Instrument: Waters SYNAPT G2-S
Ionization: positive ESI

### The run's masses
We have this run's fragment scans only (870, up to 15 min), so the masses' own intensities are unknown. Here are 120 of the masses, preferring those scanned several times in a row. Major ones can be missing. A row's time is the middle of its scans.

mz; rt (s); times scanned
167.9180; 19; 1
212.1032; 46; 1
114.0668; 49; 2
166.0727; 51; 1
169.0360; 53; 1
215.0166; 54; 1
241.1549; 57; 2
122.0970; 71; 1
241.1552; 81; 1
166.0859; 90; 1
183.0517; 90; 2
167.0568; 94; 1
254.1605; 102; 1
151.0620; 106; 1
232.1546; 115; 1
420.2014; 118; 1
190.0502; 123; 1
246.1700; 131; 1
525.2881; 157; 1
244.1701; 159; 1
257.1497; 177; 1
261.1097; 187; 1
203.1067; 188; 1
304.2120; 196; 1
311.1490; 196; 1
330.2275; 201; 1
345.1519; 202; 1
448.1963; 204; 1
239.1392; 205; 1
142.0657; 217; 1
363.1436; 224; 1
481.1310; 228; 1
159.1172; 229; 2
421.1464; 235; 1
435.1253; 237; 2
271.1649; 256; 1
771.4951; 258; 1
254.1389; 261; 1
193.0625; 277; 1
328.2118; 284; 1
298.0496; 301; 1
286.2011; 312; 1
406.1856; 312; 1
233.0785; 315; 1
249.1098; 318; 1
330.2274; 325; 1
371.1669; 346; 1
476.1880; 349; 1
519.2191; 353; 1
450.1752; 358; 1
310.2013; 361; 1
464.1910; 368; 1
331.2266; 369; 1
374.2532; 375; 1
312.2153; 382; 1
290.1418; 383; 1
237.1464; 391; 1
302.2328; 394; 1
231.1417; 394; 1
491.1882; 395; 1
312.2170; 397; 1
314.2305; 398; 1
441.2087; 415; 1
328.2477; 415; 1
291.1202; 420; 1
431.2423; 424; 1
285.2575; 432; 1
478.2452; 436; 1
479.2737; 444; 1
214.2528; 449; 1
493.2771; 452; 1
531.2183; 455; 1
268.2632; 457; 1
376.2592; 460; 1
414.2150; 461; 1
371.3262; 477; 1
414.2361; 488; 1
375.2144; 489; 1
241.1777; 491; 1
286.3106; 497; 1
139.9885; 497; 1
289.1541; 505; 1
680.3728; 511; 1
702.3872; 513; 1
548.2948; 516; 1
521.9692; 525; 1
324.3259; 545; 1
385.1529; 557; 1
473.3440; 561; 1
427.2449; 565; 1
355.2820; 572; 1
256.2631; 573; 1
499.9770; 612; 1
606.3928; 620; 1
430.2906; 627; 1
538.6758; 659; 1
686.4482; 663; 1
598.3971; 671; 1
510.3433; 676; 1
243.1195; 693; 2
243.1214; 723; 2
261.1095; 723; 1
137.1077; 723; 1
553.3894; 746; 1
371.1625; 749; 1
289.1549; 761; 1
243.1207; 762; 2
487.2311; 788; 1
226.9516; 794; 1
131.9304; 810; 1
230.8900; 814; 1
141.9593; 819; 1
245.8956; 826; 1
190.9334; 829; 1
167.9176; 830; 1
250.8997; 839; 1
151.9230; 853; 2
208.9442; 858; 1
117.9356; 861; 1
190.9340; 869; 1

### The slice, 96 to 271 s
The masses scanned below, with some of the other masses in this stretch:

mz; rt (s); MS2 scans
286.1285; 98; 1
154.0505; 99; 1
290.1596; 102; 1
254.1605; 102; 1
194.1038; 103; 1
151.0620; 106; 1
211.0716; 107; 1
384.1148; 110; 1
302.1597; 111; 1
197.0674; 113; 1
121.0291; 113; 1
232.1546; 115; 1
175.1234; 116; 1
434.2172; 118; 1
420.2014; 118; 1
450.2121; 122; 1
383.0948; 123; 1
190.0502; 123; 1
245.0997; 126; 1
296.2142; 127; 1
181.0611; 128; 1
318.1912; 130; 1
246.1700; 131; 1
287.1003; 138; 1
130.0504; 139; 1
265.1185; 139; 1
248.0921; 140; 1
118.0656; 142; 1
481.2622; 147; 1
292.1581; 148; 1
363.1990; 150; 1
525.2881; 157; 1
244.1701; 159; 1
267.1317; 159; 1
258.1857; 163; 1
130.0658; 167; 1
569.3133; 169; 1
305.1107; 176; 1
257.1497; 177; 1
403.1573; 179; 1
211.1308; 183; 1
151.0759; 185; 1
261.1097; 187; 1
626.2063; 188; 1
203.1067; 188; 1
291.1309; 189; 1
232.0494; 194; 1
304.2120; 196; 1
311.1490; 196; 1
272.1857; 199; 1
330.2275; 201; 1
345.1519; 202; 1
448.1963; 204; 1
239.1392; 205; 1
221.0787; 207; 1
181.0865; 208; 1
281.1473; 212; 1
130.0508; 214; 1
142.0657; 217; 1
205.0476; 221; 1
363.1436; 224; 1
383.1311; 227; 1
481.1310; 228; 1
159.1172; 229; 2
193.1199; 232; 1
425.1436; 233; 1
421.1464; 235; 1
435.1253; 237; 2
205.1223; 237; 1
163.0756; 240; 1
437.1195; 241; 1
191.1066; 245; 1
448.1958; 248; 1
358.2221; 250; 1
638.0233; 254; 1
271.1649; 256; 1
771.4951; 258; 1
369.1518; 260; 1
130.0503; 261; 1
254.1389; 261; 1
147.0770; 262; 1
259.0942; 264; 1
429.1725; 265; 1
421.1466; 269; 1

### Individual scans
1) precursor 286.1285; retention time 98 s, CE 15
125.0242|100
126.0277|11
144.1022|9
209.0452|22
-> Tentative composition C13H20NO6+. Estimated probability 0.81.
Peak assignments: 125.0242: C6H5O3+ | 144.1022: C7H14NO2+ | 209.0452: C10H9O5+

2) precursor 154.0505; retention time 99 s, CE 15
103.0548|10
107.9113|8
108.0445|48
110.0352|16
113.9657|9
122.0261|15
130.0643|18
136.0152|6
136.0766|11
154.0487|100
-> Mass differences fit CH2O2 to 108.0445. Low-mass fragments fit 103.0548 C8H7+.

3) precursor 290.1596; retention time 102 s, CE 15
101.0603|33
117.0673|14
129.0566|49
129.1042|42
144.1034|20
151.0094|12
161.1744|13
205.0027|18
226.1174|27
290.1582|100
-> Tentative composition C13H24NO6+. This scan alone may not settle the call.

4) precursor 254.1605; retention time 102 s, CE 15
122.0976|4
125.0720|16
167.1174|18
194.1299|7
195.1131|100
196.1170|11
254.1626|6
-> [M+H]+ of C11H19N5O2; a weak lead is Verpacamide A, NC(N)=NCCCC1NC(=O)C2CCCN2C1=O or something close to it. Estimated probability 0.66. Likely class: Carboxylic acids and derivatives.
Peak assignments: 122.0976: C8H12N+ | 125.0720: C6H9N2O+ | 167.1174: C9H15N2O+ | 194.1299: C10H16N3O+ | 195.1131: C10H15N2O2+ | 254.1626: C11H20N5O2+ (precursor)

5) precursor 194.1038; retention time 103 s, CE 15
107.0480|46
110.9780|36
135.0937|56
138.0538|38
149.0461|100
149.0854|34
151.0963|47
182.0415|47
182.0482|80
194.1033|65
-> Mass differences fit C2H7N to 149.0461.

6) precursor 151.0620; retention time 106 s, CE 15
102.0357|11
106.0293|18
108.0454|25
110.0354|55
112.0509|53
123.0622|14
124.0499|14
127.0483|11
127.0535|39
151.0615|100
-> The ion is C6H7N4O+. This scan alone may not settle the call.

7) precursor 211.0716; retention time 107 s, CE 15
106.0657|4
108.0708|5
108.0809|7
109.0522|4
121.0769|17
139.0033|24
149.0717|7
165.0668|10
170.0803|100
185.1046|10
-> The ion is C9H11N2O4+. This scan alone may not settle the call. Much of the strong signal is not assigned to this ion.

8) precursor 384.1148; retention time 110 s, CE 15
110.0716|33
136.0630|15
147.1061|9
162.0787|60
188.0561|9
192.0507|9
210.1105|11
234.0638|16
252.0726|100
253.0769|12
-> Likely S-N6-succinyladenosine, O=C(O)CC(Nc1ncnc2c1ncn2C1OC(CO)C(O)C1O)C(=O)O (C14H17N5O8, [M+H]+). Estimated probability 0.75.
Peak assignments: 110.0716: C5H8N3+ | 252.0726: C9H10N5O4+ (*n1cnc2c(NC(CC(=O)O)C(=O)O)ncnc21)
Chance of each structure for C14H17N5O8 [M+H]+: S-N6-succinyladenosine, O=C(O)CC(Nc1ncnc2c1ncn2C1OC(CO)C(O)C1O)C(=O)O 0.75 | other 0.25

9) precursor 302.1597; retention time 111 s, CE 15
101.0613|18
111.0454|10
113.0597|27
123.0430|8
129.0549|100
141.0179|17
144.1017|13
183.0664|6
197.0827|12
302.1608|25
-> Tentative composition C14H24NO6+. Estimated probability 0.60.
Peak assignments: 111.0454: C6H7O2+ | 113.0597: C6H9O2+ | 123.0430: C7H7O2+ | 129.0549: C6H9O3+ | 141.0179: C6H5O4+ | 144.1017: C7H14NO2+ | 183.0664: C9H11O4+ | 197.0827: C10H13O4+ | 302.1608: C14H24NO6+ (precursor)

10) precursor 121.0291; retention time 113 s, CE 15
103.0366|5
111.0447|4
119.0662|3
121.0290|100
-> The ion is C7H5O2+. May be an in-source fragment.

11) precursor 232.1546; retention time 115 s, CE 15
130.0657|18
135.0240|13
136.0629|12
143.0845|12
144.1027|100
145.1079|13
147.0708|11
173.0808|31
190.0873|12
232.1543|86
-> Tentative composition C11H22NO4+. Estimated probability 0.87.
Peak assignments: 130.0657: C9H8N+ | 143.0845: C11H11+ | 144.1027: C7H14NO2+ | 173.0808: C8H13O4+ | 232.1543: C11H22NO4+ (precursor)

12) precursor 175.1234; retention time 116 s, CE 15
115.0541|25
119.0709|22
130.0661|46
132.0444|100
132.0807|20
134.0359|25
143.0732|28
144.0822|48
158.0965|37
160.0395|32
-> Tentative composition C11H15N2+. Estimated probability 0.87.
Peak assignments: 115.0541: C9H7+ | 130.0661: C9H8N+ | 132.0807: C9H10N+ | 144.0822: C10H10N+ | 158.0965: C11H12N+
Chance of each structure for C11H14N2 [M+H]+: CC(N)Cc1c[nH]c2ccccc12 0.10 | 1-Methyltryptamine, Cn1cc(CCN)c2ccccc21 0.07 | 7-Methyltryptamine, Cc1cccc2c(CCN)c[nH]c12 0.03 | other 0.80

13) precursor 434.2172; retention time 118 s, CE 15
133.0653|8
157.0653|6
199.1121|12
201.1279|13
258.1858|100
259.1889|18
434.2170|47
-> [M+H]+ of C23H31NO7; a weak lead is dextrorphan O-glucuronide, CN1CCC23CCCCC2C1Cc1ccc(OC2OC(C(=O)O)C(O)C(O)C2O)cc13 or something close to it. Estimated probability 0.67. Likely class: Morphinans.
Peak assignments: 133.0653: C9H9O+ | 157.0653: C11H9O+ | 199.1121: C14H15O+ | 201.1279: C14H17O+ | 258.1858: C17H24NO+ | 434.2170: C23H32NO7+ (precursor)

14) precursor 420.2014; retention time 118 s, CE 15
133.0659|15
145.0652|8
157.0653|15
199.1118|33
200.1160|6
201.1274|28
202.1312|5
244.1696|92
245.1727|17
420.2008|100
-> [M+H]+ of C22H29NO7; a weak lead is O=C(O)C1OC(Oc2ccc3c(c2)C24CCCCC2C(C3)NCC4)C(O)C(O)C1O or something close to it. Estimated probability 0.65.
Peak assignments: 133.0659: C9H9O+ | 145.0652: C10H9O+ | 157.0653: C11H9O+ | 199.1118: C14H15O+ | 201.1274: C14H17O+ | 244.1696: C16H22NO+ | 420.2008: C22H30NO7+ (precursor)

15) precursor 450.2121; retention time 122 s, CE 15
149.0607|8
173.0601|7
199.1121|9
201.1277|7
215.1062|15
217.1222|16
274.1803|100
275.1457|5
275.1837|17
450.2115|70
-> Ion C23H32NO8+, likely [M+H]+ of C23H31NO8; structure open. Estimated probability 0.81.
Peak assignments: 149.0607: C9H9O2+ | 173.0601: C11H9O2+ | 199.1121: C14H15O+ | 201.1277: C14H17O+ | 215.1062: C14H15O2+ | 217.1222: C14H17O2+ | 274.1803: C17H24NO2+ | 275.1457: C20H19O+ | 450.2115: C23H32NO8+ (precursor)
Chance of each structure for C23H31NO8 [M+H]+: C[N+]1([O-])CCC23CCCCC2C1Cc1ccc(OC2OC(C(=O)O)C(O)C(O)C2O)cc13 (in silico) 0.11 | CN1CCC23CCCCC2C1C(O)c1ccc(OC2OC(C(=O)O)C(O)C(O)C2O)cc13 0.11 | other 0.78

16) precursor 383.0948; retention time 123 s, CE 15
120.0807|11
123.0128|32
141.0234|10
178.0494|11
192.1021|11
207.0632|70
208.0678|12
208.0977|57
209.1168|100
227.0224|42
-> Mass differences fit C6H8O6 to 207.0632. Low-mass fragments fit 120.0807 C8H10N+.

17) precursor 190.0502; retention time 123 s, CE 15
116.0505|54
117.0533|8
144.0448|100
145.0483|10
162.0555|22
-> Likely Kynurenic acid, O=C(O)c1cc(=O)c2ccccc2[nH]1 (C10H7NO3, [M+H]+). Estimated probability 0.83. Likely class: Quinolines and derivatives. This scan alone may not settle the call.
Peak assignments: 116.0505: C8H6N+ | 144.0448: C9H6NO+ | 162.0555: C9H8NO2+
Chance of each structure for C10H7NO3 [M+H]+: Kynurenic acid, O=C(O)c1cc(=O)c2ccccc2[nH]1 0.83 | other 0.17

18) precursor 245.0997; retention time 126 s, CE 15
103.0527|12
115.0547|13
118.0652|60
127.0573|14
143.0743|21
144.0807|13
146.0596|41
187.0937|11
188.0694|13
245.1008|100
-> Low-mass fragments fit 118.0652 C8H8N+, 115.0547 C9H7+.

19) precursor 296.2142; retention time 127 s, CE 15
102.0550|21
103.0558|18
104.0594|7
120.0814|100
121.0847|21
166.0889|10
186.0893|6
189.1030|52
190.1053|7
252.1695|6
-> Low-mass fragments fit 120.0814 C8H10N+. Commonly read as 120.0814 (phenylalanine immonium), though other structures fit.

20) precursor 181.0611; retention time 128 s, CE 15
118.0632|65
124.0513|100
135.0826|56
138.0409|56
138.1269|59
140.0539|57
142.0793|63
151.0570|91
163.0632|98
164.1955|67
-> Tentative composition C8H9N2O3+. Much of the strong signal is not assigned to this ion.

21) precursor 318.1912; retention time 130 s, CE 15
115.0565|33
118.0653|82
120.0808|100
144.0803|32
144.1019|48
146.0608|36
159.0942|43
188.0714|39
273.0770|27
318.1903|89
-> Likely the lipid CAR 8:1;O2 (C15H27NO6, [M+H]+). This scan alone may not settle the call. Estimated probability 0.73.
Peak assignments: 118.0653: C8H8N+ | 120.0808: C8H10N+ | 144.0803: C10H10N+ | 144.1019: C7H14NO2+ | 146.0608: C9H8NO+ | 318.1903: C15H28NO6+ (precursor)

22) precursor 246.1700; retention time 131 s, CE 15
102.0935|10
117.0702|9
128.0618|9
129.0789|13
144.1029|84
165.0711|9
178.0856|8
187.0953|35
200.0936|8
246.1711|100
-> Tentative composition C12H24NO4+. Estimated probability 0.60.
Peak assignments: 117.0702: C9H9+ | 144.1029: C7H14NO2+ | 187.0953: C9H15O4+ | 246.1711: C12H24NO4+ (precursor)

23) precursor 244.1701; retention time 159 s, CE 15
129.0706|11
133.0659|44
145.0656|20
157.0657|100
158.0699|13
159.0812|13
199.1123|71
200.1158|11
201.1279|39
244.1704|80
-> The ion is C16H22NO+. Estimated probability 1.00. Likely class: Morphinans.
Peak assignments: 129.0706: C10H9+ | 133.0659: C9H9O+ | 145.0656: C10H9O+ | 157.0657: C11H9O+ | 159.0812: C11H11O+ | 199.1123: C14H15O+ | 201.1279: C14H17O+ | 244.1704: C16H22NO+ (precursor)

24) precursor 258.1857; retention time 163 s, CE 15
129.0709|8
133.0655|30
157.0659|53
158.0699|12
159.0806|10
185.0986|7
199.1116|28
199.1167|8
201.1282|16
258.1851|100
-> The ion is C17H24NO+. Estimated probability 0.99.
Peak assignments: 129.0709: C10H9+ | 133.0655: C9H9O+ | 157.0659: C11H9O+ | 159.0806: C11H11O+ | 199.1116: C14H15O+ | 201.1282: C14H17O+ | 258.1851: C17H24NO+ (precursor)

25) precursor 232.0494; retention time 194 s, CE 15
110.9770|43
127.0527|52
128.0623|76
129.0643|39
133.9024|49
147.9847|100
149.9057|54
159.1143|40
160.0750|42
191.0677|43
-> No annotation.

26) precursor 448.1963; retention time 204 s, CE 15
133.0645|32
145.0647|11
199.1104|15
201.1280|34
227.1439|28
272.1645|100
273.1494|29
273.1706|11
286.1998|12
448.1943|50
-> Tentative composition C23H30NO8+. Estimated probability 0.63.
Peak assignments: 133.0645: C9H9O+ | 145.0647: C10H9O+ | 199.1104: C14H15O+ | 201.1280: C14H17O+ | 227.1439: C16H19O+ | 272.1645: C17H22NO2+ | 273.1494: C17H21O3+ | 448.1943: C23H30NO8+ (precursor)

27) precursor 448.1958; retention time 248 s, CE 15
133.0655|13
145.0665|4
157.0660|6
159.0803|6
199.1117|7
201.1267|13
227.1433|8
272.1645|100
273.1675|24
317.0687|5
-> Ion C23H30NO8+, likely [M+H]+ of C23H29NO8; structure open. Estimated probability 0.84.
Peak assignments: 133.0655: C9H9O+ | 157.0660: C11H9O+ | 159.0803: C11H11O+ | 199.1117: C14H15O+ | 201.1267: C14H17O+ | 227.1433: C16H19O+ | 272.1645: C17H22NO2+

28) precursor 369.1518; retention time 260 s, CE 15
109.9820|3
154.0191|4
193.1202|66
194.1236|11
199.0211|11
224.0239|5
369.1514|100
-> Tentative composition C16H26NaO8+. This scan alone may not settle the call. Estimated probability 0.79.
Peak assignments: 193.1202: C10H18NaO2+ | 199.0211: C6H8NaO6+ | 369.1514: C16H26NaO8+ (precursor)

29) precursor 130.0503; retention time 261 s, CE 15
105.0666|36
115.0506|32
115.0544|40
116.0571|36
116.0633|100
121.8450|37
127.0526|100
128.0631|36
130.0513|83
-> Tentative composition C5H8NO3+. Much of the strong signal is not assigned to this ion.

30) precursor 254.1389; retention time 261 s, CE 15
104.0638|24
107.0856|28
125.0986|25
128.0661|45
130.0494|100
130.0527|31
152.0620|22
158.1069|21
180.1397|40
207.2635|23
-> The ion is C13H20NO4+. This ion alone may not settle the call. Much of the strong signal is not assigned to this ion.

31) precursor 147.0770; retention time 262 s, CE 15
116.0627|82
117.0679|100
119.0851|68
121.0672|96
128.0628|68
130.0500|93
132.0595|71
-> Tentative composition C5H11N2O3+. This scan alone may not settle the call. Much of the strong signal is not assigned to this ion.

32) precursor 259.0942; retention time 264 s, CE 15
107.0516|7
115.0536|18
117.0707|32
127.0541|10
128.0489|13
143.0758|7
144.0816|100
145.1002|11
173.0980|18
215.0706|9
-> Tentative composition C13H16NaO4+. This ion alone may not settle the call. Much of the strong signal is not assigned to this ion.

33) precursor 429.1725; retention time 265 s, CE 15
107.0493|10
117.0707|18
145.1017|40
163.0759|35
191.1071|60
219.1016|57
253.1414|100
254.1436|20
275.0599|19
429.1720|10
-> Mass differences fit C6H8O6 to 253.1414. Low-mass fragments fit 145.1017 C11H13+, 117.0707 C9H9+.

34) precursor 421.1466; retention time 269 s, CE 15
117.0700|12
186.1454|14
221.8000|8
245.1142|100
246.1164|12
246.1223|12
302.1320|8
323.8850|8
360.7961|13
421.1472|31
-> Tentative composition C19H26NaO9+. Estimated probability 0.58.
Peak assignments: 117.0700: C9H9+ | 245.1142: C13H18NaO3+ | 421.1472: C19H26NaO9+ (precursor)

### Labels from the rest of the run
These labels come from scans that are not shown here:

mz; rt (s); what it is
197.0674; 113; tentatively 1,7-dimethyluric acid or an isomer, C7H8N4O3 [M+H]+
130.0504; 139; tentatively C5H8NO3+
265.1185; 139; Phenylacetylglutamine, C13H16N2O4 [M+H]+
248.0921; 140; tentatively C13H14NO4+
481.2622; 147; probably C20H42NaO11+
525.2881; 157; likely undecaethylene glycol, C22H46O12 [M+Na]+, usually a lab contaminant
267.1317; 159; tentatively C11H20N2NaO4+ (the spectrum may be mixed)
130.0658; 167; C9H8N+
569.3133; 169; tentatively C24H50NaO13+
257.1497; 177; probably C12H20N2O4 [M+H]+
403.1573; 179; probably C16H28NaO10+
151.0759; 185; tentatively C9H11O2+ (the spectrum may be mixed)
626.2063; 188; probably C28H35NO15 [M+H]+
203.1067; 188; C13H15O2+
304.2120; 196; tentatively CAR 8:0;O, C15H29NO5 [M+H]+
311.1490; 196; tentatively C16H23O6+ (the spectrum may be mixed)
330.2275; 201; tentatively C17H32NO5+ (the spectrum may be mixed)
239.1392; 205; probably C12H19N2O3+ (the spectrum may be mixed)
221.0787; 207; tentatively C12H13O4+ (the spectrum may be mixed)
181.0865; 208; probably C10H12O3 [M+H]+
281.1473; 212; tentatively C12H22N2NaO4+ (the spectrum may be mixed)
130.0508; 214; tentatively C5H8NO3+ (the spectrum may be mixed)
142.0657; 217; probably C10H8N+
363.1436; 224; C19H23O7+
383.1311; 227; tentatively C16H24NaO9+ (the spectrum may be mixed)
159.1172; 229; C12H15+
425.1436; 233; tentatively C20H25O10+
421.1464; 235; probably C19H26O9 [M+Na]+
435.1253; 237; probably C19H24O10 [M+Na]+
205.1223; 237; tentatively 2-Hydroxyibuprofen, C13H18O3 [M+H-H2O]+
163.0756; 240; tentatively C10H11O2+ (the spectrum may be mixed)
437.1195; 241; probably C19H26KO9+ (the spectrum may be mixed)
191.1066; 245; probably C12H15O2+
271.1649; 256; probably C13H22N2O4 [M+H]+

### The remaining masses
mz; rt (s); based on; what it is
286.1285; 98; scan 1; tentatively C13H20NO6+
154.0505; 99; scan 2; no label
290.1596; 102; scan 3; tentatively C13H24NO6+
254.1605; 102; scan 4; tentatively Verpacamide A or an isomer, C11H19N5O2 [M+H]+
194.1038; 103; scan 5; no label
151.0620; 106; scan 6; probably C6H7N4O+
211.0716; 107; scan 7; probably C9H11N2O4+ (the spectrum may be mixed)
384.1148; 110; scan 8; likely S-N6-succinyladenosine, C14H17N5O8 [M+H]+
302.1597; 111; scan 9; tentatively C14H24NO6+
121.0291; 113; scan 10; probably C7H5O2+
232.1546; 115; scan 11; tentatively C11H22NO4+
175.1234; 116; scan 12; tentatively C11H15N2+
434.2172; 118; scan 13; tentatively dextrorphan O-glucuronide or an isomer, C23H31NO7 [M+H]+
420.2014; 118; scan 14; tentatively O=C(O)C1OC(Oc2ccc3c(c2)C24CCCCC2C(C3)NCC4)C(O)C(O)C1O or an isomer, C22H29NO7 [M+H]+
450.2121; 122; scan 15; probably C23H31NO8 [M+H]+
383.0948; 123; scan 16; no label
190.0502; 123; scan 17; likely Kynurenic acid, C10H7NO3 [M+H]+
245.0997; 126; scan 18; no label
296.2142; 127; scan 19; no label
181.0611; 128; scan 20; tentatively C8H9N2O3+ (the spectrum may be mixed)
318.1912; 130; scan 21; likely CAR 8:1;O2, C15H27NO6 [M+H]+
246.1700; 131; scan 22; tentatively C12H24NO4+
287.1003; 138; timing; probably [M+Na]+ of the molecule that gives 265.1185 (Phenylacetylglutamine)
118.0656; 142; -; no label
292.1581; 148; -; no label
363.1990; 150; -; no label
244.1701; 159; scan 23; C16H22NO+
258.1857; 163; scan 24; C17H24NO+
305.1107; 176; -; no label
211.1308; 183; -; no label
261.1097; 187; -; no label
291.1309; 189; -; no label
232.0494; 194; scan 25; no label
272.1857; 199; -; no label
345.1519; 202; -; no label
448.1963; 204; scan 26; tentatively C23H30NO8+
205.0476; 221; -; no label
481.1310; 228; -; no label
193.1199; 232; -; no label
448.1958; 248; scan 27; probably C23H29NO8 [M+H]+
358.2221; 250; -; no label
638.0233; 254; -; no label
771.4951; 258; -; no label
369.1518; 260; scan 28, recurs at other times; tentatively C16H26NaO8+ (perhaps background, or a peak's tail)
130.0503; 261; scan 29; tentatively C5H8NO3+ (the spectrum may be mixed)
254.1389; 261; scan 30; probably C13H20NO4+ (the spectrum may be mixed)
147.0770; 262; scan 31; tentatively C5H11N2O3+ (the spectrum may be mixed)
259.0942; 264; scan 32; tentatively C13H16NaO4+ (the spectrum may be mixed)
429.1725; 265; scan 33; no label
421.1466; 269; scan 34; tentatively C19H26NaO9+

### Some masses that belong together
- At 139 s, 2 masses probably come from one molecule, Phenylacetylglutamine (C13H16N2O4): 265.1185 [M+H]+ and 287.1003 [M+Na]+.